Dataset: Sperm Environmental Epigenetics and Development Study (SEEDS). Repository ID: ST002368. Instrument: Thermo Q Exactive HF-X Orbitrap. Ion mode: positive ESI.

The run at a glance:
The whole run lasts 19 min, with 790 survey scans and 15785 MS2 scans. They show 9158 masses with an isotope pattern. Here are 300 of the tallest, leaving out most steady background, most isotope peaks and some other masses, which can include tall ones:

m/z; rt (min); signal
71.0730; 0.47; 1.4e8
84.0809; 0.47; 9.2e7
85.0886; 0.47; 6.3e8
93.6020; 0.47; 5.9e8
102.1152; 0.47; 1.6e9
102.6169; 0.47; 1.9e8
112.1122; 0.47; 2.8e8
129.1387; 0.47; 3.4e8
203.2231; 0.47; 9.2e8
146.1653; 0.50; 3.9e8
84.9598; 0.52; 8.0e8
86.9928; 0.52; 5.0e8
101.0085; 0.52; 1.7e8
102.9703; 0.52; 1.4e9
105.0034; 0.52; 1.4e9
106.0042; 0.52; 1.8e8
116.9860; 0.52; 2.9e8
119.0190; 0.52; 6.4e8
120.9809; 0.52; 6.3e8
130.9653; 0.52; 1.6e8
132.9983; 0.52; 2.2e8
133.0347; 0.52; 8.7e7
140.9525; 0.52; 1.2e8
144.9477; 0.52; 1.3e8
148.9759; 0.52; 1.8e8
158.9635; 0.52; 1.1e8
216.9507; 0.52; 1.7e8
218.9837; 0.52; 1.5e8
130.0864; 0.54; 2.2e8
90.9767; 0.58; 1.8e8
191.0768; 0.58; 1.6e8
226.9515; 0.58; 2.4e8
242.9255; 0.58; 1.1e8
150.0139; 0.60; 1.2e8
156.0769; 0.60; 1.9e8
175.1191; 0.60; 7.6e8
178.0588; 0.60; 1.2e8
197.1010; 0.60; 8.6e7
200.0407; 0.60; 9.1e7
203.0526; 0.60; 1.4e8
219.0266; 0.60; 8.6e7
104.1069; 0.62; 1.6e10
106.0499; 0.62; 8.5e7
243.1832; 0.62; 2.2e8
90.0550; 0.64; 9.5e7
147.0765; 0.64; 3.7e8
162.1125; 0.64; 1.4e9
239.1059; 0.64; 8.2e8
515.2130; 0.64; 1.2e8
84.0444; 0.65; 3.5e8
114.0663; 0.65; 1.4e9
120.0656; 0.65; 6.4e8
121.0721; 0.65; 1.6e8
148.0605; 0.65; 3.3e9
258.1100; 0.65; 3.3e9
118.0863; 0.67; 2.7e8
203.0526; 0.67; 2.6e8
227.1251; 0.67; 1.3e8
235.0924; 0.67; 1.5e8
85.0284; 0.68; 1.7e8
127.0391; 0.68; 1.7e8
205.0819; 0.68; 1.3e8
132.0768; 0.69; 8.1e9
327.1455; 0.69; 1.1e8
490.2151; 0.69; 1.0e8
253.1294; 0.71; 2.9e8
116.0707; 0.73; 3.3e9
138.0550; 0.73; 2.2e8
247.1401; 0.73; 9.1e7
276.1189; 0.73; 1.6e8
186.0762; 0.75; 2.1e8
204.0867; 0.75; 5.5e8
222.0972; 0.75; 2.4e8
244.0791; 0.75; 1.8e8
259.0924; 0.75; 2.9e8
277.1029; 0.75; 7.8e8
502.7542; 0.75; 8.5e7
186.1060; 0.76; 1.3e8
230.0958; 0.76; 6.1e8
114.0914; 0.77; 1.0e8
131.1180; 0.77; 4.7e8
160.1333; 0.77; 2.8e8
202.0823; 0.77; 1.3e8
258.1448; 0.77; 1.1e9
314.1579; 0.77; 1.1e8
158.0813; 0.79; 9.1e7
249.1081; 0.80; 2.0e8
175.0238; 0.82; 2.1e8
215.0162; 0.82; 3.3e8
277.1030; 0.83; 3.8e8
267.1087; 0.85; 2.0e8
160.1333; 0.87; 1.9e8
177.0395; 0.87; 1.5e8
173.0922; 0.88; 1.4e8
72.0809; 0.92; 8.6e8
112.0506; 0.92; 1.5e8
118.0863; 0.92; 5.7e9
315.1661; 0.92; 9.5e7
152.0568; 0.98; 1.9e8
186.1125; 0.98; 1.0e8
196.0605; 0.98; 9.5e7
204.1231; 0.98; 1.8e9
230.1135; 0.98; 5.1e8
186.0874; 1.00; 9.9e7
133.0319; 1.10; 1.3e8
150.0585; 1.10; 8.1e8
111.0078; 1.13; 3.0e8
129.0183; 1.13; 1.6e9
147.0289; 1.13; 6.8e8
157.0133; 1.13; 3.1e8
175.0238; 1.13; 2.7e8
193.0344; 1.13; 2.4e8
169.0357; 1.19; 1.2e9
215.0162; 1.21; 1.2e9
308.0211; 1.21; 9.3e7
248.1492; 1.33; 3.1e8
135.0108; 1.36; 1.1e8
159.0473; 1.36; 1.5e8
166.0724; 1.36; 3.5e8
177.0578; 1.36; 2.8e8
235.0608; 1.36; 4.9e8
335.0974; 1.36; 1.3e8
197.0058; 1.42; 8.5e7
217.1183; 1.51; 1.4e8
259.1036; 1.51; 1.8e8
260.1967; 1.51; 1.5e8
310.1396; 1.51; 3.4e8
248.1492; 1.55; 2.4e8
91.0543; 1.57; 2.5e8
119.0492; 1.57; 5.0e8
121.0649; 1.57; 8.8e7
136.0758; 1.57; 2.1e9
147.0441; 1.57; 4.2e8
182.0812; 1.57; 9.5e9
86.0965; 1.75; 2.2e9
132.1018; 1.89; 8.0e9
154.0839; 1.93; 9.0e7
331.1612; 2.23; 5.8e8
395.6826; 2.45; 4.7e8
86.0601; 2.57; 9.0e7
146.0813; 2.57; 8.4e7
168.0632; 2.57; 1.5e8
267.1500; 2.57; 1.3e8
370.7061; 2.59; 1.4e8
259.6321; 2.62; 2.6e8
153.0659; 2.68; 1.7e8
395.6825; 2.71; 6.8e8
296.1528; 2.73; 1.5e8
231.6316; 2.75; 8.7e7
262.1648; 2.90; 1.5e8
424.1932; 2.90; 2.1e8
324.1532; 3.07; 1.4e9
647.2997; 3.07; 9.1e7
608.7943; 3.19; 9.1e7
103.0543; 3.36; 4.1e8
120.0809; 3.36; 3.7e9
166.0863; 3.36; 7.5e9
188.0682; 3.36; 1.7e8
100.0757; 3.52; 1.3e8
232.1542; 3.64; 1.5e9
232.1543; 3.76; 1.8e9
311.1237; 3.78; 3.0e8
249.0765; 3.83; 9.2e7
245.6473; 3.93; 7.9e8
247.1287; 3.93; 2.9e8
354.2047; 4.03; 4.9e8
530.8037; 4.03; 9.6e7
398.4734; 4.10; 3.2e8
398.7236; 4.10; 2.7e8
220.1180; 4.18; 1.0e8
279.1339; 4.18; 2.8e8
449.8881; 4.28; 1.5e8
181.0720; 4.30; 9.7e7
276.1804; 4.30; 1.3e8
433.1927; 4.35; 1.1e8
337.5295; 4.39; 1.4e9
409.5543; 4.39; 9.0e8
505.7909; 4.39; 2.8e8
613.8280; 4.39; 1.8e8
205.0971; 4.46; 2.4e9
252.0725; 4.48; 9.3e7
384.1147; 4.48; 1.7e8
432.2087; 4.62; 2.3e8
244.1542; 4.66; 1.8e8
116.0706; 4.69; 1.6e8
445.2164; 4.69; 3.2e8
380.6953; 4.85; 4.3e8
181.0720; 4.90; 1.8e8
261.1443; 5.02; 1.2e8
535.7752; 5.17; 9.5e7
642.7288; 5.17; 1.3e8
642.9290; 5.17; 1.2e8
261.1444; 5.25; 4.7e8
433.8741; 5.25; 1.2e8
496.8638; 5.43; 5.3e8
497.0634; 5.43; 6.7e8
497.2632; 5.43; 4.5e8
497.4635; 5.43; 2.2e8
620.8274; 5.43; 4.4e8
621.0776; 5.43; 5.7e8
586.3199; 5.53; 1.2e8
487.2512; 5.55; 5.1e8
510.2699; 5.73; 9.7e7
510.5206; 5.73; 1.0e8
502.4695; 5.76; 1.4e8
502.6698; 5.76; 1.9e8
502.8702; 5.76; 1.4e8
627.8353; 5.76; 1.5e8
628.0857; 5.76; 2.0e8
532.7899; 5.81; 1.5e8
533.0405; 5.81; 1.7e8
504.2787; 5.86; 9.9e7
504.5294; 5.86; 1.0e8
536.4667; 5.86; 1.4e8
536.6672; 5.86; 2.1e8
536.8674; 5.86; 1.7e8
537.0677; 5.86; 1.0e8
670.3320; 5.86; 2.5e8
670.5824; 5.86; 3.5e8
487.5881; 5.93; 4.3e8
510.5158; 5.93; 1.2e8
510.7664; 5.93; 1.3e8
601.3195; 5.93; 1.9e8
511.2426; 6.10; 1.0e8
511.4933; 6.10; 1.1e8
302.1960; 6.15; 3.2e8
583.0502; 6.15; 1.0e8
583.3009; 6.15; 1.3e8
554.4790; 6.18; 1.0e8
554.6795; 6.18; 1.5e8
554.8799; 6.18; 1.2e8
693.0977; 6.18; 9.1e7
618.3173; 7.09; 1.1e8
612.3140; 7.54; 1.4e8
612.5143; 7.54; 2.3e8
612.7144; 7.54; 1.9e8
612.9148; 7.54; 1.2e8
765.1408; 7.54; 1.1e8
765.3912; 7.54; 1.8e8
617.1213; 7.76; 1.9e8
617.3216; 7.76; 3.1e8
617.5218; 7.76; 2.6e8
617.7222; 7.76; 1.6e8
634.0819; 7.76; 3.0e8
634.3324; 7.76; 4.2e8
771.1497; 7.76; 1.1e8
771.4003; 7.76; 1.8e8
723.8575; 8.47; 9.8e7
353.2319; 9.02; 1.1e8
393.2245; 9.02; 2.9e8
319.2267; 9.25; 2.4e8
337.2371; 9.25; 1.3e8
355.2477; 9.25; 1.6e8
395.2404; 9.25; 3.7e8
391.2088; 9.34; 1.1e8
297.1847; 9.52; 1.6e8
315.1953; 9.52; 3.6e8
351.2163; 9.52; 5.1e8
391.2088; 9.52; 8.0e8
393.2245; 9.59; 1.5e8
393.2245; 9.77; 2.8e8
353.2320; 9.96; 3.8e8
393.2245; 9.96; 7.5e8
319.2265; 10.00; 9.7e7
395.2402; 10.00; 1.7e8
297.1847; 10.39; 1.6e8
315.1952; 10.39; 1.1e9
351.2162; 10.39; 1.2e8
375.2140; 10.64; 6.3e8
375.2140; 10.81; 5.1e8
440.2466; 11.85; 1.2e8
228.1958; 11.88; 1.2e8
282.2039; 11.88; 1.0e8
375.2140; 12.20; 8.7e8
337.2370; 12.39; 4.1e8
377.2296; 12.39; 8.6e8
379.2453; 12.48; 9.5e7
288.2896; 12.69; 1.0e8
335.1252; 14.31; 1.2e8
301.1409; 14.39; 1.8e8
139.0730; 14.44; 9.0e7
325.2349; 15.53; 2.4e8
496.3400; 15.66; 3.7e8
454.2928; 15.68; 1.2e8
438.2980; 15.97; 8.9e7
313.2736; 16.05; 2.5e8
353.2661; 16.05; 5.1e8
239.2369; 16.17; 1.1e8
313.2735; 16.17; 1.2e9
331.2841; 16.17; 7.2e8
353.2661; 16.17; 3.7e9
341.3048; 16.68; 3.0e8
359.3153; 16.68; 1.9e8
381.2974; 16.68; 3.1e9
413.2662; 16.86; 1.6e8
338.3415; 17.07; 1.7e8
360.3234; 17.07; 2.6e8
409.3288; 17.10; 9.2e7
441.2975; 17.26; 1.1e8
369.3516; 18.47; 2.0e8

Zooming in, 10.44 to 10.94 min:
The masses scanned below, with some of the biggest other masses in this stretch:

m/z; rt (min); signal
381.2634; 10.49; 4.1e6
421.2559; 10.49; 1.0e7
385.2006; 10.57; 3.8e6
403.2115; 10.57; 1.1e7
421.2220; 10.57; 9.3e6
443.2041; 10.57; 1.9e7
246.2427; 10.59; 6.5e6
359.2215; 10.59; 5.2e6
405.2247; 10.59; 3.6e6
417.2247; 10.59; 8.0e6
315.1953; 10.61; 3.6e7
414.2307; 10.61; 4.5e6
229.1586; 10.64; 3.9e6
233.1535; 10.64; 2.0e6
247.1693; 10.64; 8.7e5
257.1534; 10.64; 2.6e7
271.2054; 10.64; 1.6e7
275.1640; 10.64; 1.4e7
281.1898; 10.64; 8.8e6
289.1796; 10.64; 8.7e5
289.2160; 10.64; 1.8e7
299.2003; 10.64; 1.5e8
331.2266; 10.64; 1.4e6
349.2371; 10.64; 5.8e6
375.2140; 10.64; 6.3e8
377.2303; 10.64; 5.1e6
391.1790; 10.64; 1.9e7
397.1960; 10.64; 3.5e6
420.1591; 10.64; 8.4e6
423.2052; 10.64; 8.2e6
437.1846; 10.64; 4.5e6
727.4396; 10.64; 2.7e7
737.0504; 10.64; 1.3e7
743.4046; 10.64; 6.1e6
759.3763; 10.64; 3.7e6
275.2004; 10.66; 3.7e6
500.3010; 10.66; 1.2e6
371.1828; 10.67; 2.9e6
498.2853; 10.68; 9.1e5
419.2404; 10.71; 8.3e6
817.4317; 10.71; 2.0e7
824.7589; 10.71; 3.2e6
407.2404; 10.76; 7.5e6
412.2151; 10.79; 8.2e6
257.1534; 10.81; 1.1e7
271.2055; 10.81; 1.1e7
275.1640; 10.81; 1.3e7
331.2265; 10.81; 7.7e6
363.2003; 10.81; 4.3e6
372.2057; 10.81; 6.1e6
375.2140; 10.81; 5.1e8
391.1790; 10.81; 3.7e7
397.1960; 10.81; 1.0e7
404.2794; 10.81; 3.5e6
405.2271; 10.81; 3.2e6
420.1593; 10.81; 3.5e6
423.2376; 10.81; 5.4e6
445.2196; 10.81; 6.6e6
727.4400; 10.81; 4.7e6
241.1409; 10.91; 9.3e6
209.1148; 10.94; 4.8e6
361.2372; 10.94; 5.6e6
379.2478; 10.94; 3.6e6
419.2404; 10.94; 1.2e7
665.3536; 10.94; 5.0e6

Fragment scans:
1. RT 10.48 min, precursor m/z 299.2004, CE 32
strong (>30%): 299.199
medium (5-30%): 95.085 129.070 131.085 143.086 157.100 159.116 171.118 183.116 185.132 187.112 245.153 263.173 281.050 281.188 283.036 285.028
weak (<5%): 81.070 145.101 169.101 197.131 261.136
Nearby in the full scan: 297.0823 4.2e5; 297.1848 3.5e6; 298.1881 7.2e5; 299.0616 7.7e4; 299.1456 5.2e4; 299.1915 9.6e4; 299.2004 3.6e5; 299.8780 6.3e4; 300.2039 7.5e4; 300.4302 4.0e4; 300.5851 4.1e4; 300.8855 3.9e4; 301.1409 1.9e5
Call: Small ions: 169.101 C13H13+, 145.101 C11H13+, 129.070 C10H9+, 95.085 C7H11+, 81.070 C6H9+. No confident formula. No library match.

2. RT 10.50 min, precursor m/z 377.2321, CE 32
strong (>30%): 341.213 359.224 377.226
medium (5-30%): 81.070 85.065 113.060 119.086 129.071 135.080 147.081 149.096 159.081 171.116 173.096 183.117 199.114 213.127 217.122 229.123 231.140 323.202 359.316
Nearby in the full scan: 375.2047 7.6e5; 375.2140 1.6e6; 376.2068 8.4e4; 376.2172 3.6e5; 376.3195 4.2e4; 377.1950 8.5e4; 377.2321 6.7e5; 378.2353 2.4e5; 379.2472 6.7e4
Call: Small ions: 149.096 C10H13O+, 113.060 C6H9O2+, 85.065 C5H9O+, 81.070 C6H9+. No confident formula. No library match.

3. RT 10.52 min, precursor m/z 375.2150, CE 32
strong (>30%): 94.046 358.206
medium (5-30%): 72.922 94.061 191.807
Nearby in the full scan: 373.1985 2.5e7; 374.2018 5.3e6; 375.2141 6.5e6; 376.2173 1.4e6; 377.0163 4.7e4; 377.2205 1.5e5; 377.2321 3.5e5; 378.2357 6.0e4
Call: Composition C20H32NaO5+; not identified further. A better scan would help confirm this. Much of the strong signal is not assigned to this ion.

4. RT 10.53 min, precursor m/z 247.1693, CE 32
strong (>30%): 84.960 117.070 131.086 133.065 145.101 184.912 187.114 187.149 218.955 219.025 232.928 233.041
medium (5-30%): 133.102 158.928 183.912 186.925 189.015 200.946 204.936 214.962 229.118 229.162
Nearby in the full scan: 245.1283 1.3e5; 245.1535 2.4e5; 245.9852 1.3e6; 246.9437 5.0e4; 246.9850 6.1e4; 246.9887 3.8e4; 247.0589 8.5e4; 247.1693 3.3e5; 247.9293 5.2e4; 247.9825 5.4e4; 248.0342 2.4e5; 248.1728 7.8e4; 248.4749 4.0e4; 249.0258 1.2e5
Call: Neutral losses: C2H4O2 to 187.149. Small ions: 131.086 C10H11+, 117.070 C9H9+. No confident formula. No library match.

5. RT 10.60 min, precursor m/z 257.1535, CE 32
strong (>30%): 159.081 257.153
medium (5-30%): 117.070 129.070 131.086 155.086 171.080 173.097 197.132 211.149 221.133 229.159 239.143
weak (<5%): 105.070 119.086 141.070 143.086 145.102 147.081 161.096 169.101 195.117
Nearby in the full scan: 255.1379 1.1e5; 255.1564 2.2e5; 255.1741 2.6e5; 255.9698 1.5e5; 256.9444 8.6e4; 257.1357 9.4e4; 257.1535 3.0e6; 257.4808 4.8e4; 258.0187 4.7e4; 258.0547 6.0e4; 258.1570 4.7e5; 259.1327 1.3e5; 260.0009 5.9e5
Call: Composition C17H21O2+; not identified further. Estimated probability 1.00.
Peaks:
- 257.153 = C17H21O2+ precursor
- 239.143 = C17H19O+
- 229.159 = C16H21O+
- 221.133 = C17H17+
- 211.149 = C16H19+
- 197.132 = C15H17+
- 195.117 = C15H15+
- 173.097 = C12H13O+
- 171.080 = C12H11O+
- 169.101 = C13H13+
- 161.096 = C11H13O+
- 159.081 = C11H11O+
- 155.086 = C12H11+
- 147.081 = C10H11O+
- 145.102 = C11H13+
- 143.086 = C11H11+
- 141.070 = C11H9+
- 131.086 = C10H11+
- 129.070 = C10H9+
- 119.086 = C9H11+
- 117.070 = C9H9+
- 105.070 = C8H9+

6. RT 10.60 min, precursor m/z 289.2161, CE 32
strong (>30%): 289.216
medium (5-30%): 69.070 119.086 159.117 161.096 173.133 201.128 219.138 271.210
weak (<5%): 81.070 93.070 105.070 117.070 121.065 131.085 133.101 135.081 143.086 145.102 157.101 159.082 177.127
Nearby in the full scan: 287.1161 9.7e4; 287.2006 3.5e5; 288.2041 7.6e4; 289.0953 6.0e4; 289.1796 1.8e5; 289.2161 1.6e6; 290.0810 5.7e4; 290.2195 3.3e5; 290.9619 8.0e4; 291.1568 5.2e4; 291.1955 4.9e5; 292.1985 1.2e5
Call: Composition C19H29O2+; not identified further. Estimated probability 1.00.
Peaks:
- 289.216 = C19H29O2+ precursor
- 219.138 = C14H19O2+
- 201.128 = C14H17O+
- 177.127 = C12H17O+
- 173.133 = C13H17+
- 161.096 = C11H13O+
- 159.117 = C12H15+
- 159.082 = C11H11O+
- 157.101 = C12H13+
- 145.102 = C11H13+
- 143.086 = C11H11+
- 135.081 = C9H11O+
- 133.101 = C10H13+
- 131.085 = C10H11+
- 121.065 = C8H9O+
- 119.086 = C9H11+
- 117.070 = C9H9+
- 105.070 = C8H9+
- 93.070 = C7H9+
- 81.070 = C6H9+
- 69.070 = C5H9+

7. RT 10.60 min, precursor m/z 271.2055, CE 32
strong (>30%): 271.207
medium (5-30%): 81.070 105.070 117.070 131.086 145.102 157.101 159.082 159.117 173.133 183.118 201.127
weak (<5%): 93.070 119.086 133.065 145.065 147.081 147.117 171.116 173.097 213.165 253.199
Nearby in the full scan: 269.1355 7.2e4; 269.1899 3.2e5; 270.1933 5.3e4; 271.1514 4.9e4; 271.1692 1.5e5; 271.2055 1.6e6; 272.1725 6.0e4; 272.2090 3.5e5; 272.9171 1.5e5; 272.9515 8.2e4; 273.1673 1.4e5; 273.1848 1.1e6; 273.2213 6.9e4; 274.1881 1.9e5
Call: Composition C19H27O+; not identified further. Estimated probability 1.00.
Peaks:
- 271.207 = C19H27O+ precursor
- 213.165 = C16H21+
- 201.127 = C14H17O+
- 183.118 = C14H15+
- 173.133 = C13H17+
- 173.097 = C12H13O+
- 171.116 = C13H15+
- 159.117 = C12H15+
- 159.082 = C11H11O+
- 157.101 = C12H13+
- 147.117 = C11H15+
- 147.081 = C10H11O+
- 145.102 = C11H13+
- 145.065 = C10H9O+
- 133.065 = C9H9O+
- 131.086 = C10H11+
- 119.086 = C9H11+
- 117.070 = C9H9+
- 105.070 = C8H9+
- 93.070 = C7H9+
- 81.070 = C6H9+

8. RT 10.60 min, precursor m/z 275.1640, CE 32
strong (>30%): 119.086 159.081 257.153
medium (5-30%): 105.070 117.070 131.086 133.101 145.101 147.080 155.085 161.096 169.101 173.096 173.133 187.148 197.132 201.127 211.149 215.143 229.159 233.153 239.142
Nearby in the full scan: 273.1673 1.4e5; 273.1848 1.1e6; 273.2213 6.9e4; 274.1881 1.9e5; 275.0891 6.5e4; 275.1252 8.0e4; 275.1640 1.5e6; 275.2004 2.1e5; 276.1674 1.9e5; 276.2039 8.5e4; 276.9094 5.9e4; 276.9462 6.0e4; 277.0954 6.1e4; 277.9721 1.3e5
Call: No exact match. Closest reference: parthenolide, C=C1C(=O)OC2C1CCC(C)=CCCC1(C)OC21 ([M+H]+ 249.1485), shifted by +26.0157 (+C2H2). (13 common, 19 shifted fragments) Ion C17H23O3+, neutral C17H22O3. The scaffold is a hypothesis.
Peaks:
- 257.153 = C17H21O2+
- 229.159 = C16H21O+
- 215.143 = C15H19O+
- 211.149 = C16H19+
- 201.127 = C14H17O+
- 197.132 = C15H17+
- 187.148 = C14H19+
- 173.133 = C13H17+
- 173.096 = C12H13O+
- 169.101 = C13H13+
- 161.096 = C11H13O+
- 159.081 = C11H11O+
- 155.085 = C12H11+
- 147.080 = C10H11O+
- 145.101 = C11H13+
- 133.101 = C10H13+
- 131.086 = C10H11+
- 119.086 = C9H11+
- 117.070 = C9H9+
- 105.070 = C8H9+

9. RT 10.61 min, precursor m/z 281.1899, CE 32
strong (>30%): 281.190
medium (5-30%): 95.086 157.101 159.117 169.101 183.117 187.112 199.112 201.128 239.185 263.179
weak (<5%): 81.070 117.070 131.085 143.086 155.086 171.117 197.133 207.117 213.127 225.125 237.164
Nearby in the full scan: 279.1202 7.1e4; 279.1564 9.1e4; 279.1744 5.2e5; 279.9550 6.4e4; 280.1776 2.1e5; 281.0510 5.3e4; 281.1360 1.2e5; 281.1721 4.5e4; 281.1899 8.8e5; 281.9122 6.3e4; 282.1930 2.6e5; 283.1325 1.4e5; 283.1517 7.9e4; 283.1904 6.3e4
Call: Composition C20H25O+; not identified further. Estimated probability 0.97.
Peaks:
- 281.190 = C20H25O+ precursor
- 263.179 = C20H23+
- 237.164 = C18H21+
- 213.127 = C15H17O+
- 207.117 = C16H15+
- 201.128 = C14H17O+
- 199.112 = C14H15O+
- 197.133 = C15H17+
- 187.112 = C13H15O+
- 183.117 = C14H15+
- 171.117 = C13H15+
- 169.101 = C13H13+
- 159.117 = C12H15+
- 157.101 = C12H13+
- 155.086 = C12H11+
- 143.086 = C11H11+
- 131.085 = C10H11+
- 117.070 = C9H9+
- 95.086 = C7H11+
- 81.070 = C6H9+

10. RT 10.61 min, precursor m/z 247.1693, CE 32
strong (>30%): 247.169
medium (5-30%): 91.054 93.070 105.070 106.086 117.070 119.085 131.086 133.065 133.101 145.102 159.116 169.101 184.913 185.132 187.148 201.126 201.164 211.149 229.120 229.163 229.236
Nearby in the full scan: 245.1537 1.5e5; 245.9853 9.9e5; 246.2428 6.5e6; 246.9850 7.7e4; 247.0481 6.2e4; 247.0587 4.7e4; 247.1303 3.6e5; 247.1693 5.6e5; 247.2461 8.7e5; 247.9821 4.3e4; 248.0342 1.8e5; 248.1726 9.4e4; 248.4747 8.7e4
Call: Neutral losses: C2H4O2 to 187.148. Small ions: 145.102 C11H13+, 133.101 C10H13+, 131.086 C10H11+, 119.085 C9H11+, 117.070 C9H9+, 105.070 C8H9+, 93.070 C7H9+, 91.054 C7H7+. No confident formula. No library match. The spectrum may be mixed.

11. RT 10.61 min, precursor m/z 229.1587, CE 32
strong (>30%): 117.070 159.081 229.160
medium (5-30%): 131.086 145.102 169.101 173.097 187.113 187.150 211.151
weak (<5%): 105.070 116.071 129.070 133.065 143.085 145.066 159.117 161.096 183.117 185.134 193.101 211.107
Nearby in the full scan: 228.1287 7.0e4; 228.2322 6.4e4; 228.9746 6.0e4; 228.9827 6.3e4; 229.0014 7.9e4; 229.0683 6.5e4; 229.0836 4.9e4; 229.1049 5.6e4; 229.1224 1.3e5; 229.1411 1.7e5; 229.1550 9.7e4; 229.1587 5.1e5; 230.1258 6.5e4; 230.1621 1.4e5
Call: Appears at about the same time as scan 8, whose fragments include this mass, so it may be a piece broken off in the ion source. Going by this scan only: Composition C16H21O+; not identified further. Estimated probability 0.99.
Peaks:
- 229.160 = C16H21O+ precursor
- 187.113 = C13H15O+
- 183.117 = C14H15+
- 169.101 = C13H13+
- 161.096 = C11H13O+
- 159.117 = C12H15+
- 159.081 = C11H11O+
- 145.102 = C11H13+
- 143.085 = C11H11+
- 133.065 = C9H9O+
- 131.086 = C10H11+
- 129.070 = C10H9+
- 117.070 = C9H9+
- 105.070 = C8H9+

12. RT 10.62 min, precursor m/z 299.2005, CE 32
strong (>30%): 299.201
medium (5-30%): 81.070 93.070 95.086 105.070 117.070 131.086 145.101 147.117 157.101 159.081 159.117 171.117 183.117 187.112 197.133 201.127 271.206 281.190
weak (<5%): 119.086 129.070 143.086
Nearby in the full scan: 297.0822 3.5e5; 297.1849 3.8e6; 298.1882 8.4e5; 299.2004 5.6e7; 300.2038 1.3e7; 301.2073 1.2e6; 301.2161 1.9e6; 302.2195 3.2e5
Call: Composition C20H27O2+; not identified further. Estimated probability 1.00.
Peaks:
- 299.201 = C20H27O2+ precursor
- 281.190 = C20H25O+
- 271.206 = C19H27O+
- 201.127 = C14H17O+
- 197.133 = C15H17+
- 187.112 = C13H15O+
- 183.117 = C14H15+
- 171.117 = C13H15+
- 159.117 = C12H15+
- 159.081 = C11H11O+
- 157.101 = C12H13+
- 147.117 = C11H15+
- 145.101 = C11H13+
- 143.086 = C11H11+
- 131.086 = C10H11+
- 129.070 = C10H9+
- 119.086 = C9H11+
- 117.070 = C9H9+
- 105.070 = C8H9+
- 95.086 = C7H11+
- 93.070 = C7H9+
- 81.070 = C6H9+

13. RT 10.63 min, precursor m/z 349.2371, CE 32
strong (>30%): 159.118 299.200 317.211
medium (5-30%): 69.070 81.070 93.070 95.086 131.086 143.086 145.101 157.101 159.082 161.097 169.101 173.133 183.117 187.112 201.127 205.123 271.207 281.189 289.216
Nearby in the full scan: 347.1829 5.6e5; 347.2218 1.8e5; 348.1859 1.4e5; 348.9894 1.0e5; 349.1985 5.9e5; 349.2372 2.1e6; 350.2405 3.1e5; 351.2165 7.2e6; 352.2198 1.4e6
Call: Composition C21H33O4+; not identified further. Estimated probability 1.00.
Peaks:
- 317.211 = C20H29O3+
- 299.200 = C20H27O2+
- 289.216 = C19H29O2+
- 281.189 = C20H25O+
- 205.123 = C13H17O2+
- 201.127 = C14H17O+
- 187.112 = C13H15O+
- 183.117 = C14H15+
- 173.133 = C13H17+
- 169.101 = C13H13+
- 159.118 = C12H15+
- 157.101 = C12H13+
- 145.101 = C11H13+
- 143.086 = C11H11+
- 131.086 = C10H11+
- 95.086 = C7H11+
- 93.070 = C7H9+
- 81.070 = C6H9+
- 69.070 = C5H9+

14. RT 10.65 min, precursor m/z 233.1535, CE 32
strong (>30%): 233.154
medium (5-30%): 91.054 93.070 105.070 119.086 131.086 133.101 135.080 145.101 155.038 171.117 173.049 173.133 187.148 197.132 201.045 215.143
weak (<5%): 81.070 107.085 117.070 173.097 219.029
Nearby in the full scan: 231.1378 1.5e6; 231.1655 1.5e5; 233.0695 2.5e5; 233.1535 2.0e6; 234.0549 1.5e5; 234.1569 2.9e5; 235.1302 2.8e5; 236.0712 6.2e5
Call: Appears at about the same time as scan 8, which has this ion among its fragments, so it may be a piece formed before the scan. Without that clue: Best ion formula, uncertain: C15H21O2+. Estimated probability 0.81.
Peaks:
- 233.154 = C15H21O2+ precursor
- 215.143 = C15H19O+
- 197.132 = C15H17+
- 187.148 = C14H19+
- 173.133 = C13H17+
- 171.117 = C13H15+
- 145.101 = C11H13+
- 135.080 = C9H11O+
- 133.101 = C10H13+
- 131.086 = C10H11+
- 119.086 = C9H11+
- 117.070 = C9H9+
- 107.085 = C8H11+
- 105.070 = C8H9+
- 93.070 = C7H9+
- 91.054 = C7H7+
- 81.070 = C6H9+

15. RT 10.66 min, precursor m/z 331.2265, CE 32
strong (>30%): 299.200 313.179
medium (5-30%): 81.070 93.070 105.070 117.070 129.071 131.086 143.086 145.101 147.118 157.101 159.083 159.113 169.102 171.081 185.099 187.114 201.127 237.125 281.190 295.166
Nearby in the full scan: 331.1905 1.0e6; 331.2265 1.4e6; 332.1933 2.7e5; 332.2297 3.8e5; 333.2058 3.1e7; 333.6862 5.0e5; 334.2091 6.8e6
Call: Composition C21H31O3+; not identified further. Estimated probability 1.00.
Peaks:
- 299.200 = C20H27O2+
- 281.190 = C20H25O+
- 201.127 = C14H17O+
- 171.081 = C12H11O+
- 169.102 = C13H13+
- 157.101 = C12H13+
- 147.118 = C11H15+
- 145.101 = C11H13+
- 143.086 = C11H11+
- 131.086 = C10H11+
- 129.071 = C10H9+
- 117.070 = C9H9+
- 105.070 = C8H9+
- 93.070 = C7H9+
- 81.070 = C6H9+

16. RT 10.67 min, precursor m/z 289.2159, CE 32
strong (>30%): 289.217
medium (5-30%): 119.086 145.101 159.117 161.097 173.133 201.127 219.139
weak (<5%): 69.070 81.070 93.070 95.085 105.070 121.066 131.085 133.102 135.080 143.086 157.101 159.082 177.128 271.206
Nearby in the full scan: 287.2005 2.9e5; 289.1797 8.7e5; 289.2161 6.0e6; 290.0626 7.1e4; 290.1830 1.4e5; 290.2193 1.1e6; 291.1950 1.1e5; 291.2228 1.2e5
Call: Composition C19H29O2+; not identified further. Estimated probability 1.00.
Peaks:
- 289.217 = C19H29O2+ precursor
- 271.206 = C19H27O+
- 219.139 = C14H19O2+
- 201.127 = C14H17O+
- 177.128 = C12H17O+
- 173.133 = C13H17+
- 161.097 = C11H13O+
- 159.117 = C12H15+
- 157.101 = C12H13+
- 145.101 = C11H13+
- 143.086 = C11H11+
- 135.080 = C9H11O+
- 133.102 = C10H13+
- 131.085 = C10H11+
- 121.066 = C8H9O+
- 119.086 = C9H11+
- 105.070 = C8H9+
- 95.085 = C7H11+
- 93.070 = C7H9+
- 81.070 = C6H9+
- 69.070 = C5H9+

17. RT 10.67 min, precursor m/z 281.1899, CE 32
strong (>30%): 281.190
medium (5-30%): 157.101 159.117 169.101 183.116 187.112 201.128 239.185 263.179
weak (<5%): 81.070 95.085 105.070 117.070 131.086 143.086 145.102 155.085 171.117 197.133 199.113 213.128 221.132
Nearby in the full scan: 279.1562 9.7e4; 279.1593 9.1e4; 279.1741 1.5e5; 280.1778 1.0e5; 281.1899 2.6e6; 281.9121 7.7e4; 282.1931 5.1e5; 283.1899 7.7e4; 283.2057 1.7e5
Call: Composition C20H25O+; not identified further. Estimated probability 0.97.
Peaks:
- 281.190 = C20H25O+ precursor
- 263.179 = C20H23+
- 221.132 = C17H17+
- 213.128 = C15H17O+
- 201.128 = C14H17O+
- 197.133 = C15H17+
- 187.112 = C13H15O+
- 183.116 = C14H15+
- 171.117 = C13H15+
- 169.101 = C13H13+
- 159.117 = C12H15+
- 157.101 = C12H13+
- 155.085 = C12H11+
- 145.102 = C11H13+
- 143.086 = C11H11+
- 131.086 = C10H11+
- 117.070 = C9H9+
- 105.070 = C8H9+
- 95.085 = C7H11+
- 81.070 = C6H9+

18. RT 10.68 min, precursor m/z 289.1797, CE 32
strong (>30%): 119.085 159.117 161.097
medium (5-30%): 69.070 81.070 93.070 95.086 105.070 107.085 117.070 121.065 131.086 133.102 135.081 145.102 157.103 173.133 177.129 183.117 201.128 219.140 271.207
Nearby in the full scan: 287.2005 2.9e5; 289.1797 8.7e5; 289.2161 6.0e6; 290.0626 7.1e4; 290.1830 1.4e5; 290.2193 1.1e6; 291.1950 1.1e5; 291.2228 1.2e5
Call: Composition C18H25O3+; not identified further. Estimated probability 0.99.
Peaks:
- 201.128 = C14H17O+
- 183.117 = C14H15+
- 173.133 = C13H17+
- 159.117 = C12H15+
- 145.102 = C11H13+
- 135.081 = C9H11O+
- 133.102 = C10H13+
- 131.086 = C10H11+
- 121.065 = C8H9O+
- 119.085 = C9H11+
- 117.070 = C9H9+
- 107.085 = C8H11+
- 105.070 = C8H9+
- 95.086 = C7H11+
- 93.070 = C7H9+
- 81.070 = C6H9+
- 69.070 = C5H9+

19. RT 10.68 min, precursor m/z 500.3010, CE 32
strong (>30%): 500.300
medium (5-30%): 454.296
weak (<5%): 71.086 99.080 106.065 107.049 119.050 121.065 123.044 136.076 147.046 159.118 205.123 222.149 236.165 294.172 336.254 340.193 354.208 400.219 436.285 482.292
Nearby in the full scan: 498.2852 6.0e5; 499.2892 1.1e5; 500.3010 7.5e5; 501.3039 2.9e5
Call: Likely formula C29H41NO6 ([M+H]+, ion C29H42NO6+). A better scan would help confirm this. Estimated probability 0.89.
Peaks:
- 500.300 = C29H42NO6+ precursor
- 482.292 = C29H40NO5+
- 454.296 = C28H40NO4+
- 436.285 = C28H38NO3+
- 336.254 = C20H34NO3+
- 236.165 = C14H22NO2+
- 222.149 = C13H20NO2+
- 205.123 = C13H17O2+
- 159.118 = C12H15+
- 136.076 = C8H10NO+
- 123.044 = C7H7O2+
- 121.065 = C8H9O+
- 119.050 = C8H7O+
- 107.049 = C7H7O+
- 106.065 = C7H8N+
- 99.080 = C6H11O+
- 71.086 = C5H11+

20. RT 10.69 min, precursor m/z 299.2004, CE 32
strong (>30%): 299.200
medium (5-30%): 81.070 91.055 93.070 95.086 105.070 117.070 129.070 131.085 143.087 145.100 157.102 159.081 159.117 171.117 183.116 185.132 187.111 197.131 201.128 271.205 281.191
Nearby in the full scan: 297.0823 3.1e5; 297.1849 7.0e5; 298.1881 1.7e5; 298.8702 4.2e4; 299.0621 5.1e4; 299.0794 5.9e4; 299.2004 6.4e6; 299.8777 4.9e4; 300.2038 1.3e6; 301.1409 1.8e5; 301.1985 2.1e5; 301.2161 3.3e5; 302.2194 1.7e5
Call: Composition C20H27O2+; not identified further. Estimated probability 1.00.
Peaks:
- 299.200 = C20H27O2+ precursor
- 281.191 = C20H25O+
- 201.128 = C14H17O+
- 187.111 = C13H15O+
- 185.132 = C14H17+
- 171.117 = C13H15+
- 159.117 = C12H15+
- 159.081 = C11H11O+
- 157.102 = C12H13+
- 143.087 = C11H11+
- 131.085 = C10H11+
- 129.070 = C10H9+
- 117.070 = C9H9+
- 105.070 = C8H9+
- 95.086 = C7H11+
- 93.070 = C7H9+
- 91.055 = C7H7+
- 81.070 = C6H9+

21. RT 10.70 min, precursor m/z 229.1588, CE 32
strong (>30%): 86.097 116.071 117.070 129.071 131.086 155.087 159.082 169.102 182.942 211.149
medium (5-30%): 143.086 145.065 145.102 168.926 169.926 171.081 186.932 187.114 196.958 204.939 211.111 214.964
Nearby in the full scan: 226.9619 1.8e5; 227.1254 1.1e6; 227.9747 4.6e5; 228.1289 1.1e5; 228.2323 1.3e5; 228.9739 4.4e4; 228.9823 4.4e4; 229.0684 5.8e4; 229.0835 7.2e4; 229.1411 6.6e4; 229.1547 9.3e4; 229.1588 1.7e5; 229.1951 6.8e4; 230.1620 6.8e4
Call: Comes out with scan 8, which has this ion among its fragments, so it may be a piece formed before the scan. Going by this scan only: Neutral losses: H2O to 211.149. Small ions: 143.086 C11H11+, 131.086 C10H11+, 117.070 C9H9+. No confident formula. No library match. The spectrum may be mixed.

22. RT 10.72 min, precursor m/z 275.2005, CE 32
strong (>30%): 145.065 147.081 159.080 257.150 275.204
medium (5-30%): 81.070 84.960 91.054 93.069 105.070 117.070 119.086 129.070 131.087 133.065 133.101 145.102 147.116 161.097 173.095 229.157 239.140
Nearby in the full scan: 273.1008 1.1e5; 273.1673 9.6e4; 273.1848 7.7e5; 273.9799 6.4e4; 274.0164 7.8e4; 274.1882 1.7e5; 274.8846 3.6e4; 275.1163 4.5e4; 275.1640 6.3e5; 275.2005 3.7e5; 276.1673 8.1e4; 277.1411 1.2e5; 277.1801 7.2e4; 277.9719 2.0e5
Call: Small ions: 145.102 C11H13+, 133.101 C10H13+, 129.070 C10H9+, 119.086 C9H11+, 117.070 C9H9+, 105.070 C8H9+, 93.069 C7H9+, 91.054 C7H7+, 81.070 C6H9+. No confident formula. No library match. The spectrum may be mixed.

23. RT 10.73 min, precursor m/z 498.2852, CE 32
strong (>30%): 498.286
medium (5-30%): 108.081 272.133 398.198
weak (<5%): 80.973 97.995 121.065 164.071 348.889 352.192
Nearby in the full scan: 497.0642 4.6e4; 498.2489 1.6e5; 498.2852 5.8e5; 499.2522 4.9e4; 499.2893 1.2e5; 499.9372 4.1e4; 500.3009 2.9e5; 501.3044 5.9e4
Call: Composition C29H40NO6+; not identified further. A better scan would help confirm this. Estimated probability 0.96.
Peaks:
- 498.286 = C29H40NO6+ precursor
- 398.198 = C23H28NO5+
- 352.192 = C22H26NO3+
- 164.071 = C9H10NO2+
- 121.065 = C8H9O+
- 108.081 = C7H10N+

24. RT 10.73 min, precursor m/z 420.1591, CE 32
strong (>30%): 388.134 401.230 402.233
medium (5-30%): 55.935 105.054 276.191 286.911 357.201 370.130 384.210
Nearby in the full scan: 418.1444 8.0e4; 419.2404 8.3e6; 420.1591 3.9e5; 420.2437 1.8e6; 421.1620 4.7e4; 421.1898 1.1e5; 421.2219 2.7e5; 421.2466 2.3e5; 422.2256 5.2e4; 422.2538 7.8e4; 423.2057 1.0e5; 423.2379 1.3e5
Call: Reads as iron adduct ion (FeC18H35NO4Cl+). A better scan would help confirm this. Estimated probability 0.78. The spectrum may be mixed.

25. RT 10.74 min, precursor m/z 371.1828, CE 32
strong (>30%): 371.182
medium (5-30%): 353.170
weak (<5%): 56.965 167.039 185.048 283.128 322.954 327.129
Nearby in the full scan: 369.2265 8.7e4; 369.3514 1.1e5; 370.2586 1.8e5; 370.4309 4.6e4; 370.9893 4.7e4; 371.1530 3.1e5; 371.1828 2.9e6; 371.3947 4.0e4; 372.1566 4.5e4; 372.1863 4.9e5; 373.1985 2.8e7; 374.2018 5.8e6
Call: Best ion formula, uncertain: C20H28NaO5+. A better scan would help confirm this.

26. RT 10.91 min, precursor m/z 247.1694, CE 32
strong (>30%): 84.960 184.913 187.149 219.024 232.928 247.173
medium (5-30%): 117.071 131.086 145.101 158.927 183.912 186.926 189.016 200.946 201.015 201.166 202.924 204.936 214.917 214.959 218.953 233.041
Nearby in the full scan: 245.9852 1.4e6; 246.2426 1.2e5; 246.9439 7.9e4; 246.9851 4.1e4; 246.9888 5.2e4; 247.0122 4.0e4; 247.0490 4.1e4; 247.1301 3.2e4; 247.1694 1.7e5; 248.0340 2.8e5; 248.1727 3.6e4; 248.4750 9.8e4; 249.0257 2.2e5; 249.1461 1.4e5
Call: Neutral losses: C2H4O2 to 187.149. Small ions: 145.101 C11H13+, 117.071 C9H9+. No confident formula. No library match. The spectrum may be mixed.

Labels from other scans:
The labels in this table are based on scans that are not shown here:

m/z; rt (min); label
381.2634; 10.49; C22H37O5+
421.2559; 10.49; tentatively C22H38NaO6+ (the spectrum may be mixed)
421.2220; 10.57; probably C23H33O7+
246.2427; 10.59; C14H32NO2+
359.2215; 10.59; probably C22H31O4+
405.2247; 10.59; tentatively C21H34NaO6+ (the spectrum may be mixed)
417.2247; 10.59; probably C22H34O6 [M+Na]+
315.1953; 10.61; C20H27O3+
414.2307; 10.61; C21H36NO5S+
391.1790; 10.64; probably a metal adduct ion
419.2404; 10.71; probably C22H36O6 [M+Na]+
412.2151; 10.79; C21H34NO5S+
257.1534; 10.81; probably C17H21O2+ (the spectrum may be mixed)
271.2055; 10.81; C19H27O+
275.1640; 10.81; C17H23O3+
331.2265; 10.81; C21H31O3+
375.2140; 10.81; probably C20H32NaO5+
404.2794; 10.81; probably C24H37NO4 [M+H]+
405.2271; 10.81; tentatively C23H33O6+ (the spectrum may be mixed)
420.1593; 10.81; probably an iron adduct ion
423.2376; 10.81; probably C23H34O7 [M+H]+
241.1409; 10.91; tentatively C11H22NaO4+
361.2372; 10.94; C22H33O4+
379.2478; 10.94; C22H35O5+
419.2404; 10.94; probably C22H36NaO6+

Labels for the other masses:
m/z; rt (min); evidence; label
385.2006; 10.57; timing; probably [M+H-2H2O]+ of the molecule that gives 421.2220 (C23H32O7)
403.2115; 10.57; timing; probably [M+H-H2O]+ of the molecule that gives 421.2220 (C23H32O7)
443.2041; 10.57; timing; probably [M+Na]+ of the molecule that gives 421.2220 (C23H32O7)
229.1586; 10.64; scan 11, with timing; C16H21O+, probably an in-source fragment of the molecule that gives 275.1640 (C17H22O3)
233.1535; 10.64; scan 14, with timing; C15H21O2+, probably an in-source fragment of the molecule that gives 275.1640 (C17H22O3)
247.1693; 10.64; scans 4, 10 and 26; not assigned
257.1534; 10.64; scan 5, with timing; probably [M+H-H2O]+ of the molecule that gives 275.1640 (C17H22O3)
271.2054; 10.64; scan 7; C19H27O+
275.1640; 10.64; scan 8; probably C17H22O3 [M+H]+
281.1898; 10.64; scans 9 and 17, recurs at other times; C20H25O+ (perhaps background, or a peak's tail)
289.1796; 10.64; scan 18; C18H25O3+
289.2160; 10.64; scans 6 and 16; C19H29O2+
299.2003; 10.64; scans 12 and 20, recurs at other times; C20H27O2+ (perhaps background, or a peak's tail)
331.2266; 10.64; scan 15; C21H31O3+
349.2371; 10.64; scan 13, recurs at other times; C21H33O4+ (perhaps background, or a peak's tail)
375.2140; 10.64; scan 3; probably C20H32NaO5+ (the spectrum may be mixed), which with 397.1960 and 727.4396 fits [M+Na]+ of C20H32O5
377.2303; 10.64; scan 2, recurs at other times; not assigned (perhaps background, or a peak's tail)
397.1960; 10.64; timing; probably [M+2Na-H]+ of the molecule that gives 375.2140 (C20H32O5)
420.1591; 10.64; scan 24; probably an iron adduct ion
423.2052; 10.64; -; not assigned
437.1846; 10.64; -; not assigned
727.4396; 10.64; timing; probably [2M+Na]+ of the molecule that gives 375.2140 (C20H32O5)
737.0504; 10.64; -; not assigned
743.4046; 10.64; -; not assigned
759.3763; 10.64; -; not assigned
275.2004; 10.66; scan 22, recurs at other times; not assigned (perhaps background, or a peak's tail)
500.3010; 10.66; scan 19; probably C29H41NO6 [M+H]+
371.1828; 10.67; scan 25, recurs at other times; tentatively C20H28NaO5+ (perhaps background, or a peak's tail)
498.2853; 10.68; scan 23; probably C29H40NO6+
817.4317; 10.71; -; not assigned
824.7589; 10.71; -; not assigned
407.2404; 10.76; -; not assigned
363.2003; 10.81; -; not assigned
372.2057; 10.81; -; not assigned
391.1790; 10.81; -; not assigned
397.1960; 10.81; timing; probably [M+2Na-H]+ of the molecule that gives 375.2140 (C20H32O5)
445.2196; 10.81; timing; probably [M+Na]+ of the molecule that gives 423.2376 (C23H34O7)
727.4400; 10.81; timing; probably [2M+Na]+ of the molecule that gives 375.2140 (C20H32O5)
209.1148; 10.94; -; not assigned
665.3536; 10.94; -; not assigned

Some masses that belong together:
- At 10.57 min, 4 masses probably come from one molecule, C23H32O7: 421.2220 [M+H]+, 443.2041 [M+Na]+, 403.2115 [M+H-H2O]+ and 385.2006 [M+H-2H2O]+.
- At 10.64 min, 4 masses probably come from one molecule, C17H22O3: 275.1640 [M+H]+, 257.1534 [M+H-H2O]+, 229.1586 fragment and 233.1535 fragment.
- At 10.64 min, 3 masses probably come from one molecule, C20H32O5: 375.2140 [M+Na]+, 397.1960 [M+2Na-H]+ and 727.4396 [2M+Na]+.
- At 10.81 min, 2 masses probably come from one molecule, C23H34O7: 423.2376 [M+H]+ and 445.2196 [M+Na]+.
- At 10.81 min, 3 masses probably come from one molecule, C20H32O5: 375.2140 [M+Na]+, 397.1960 [M+2Na-H]+ and 727.4400 [2M+Na]+.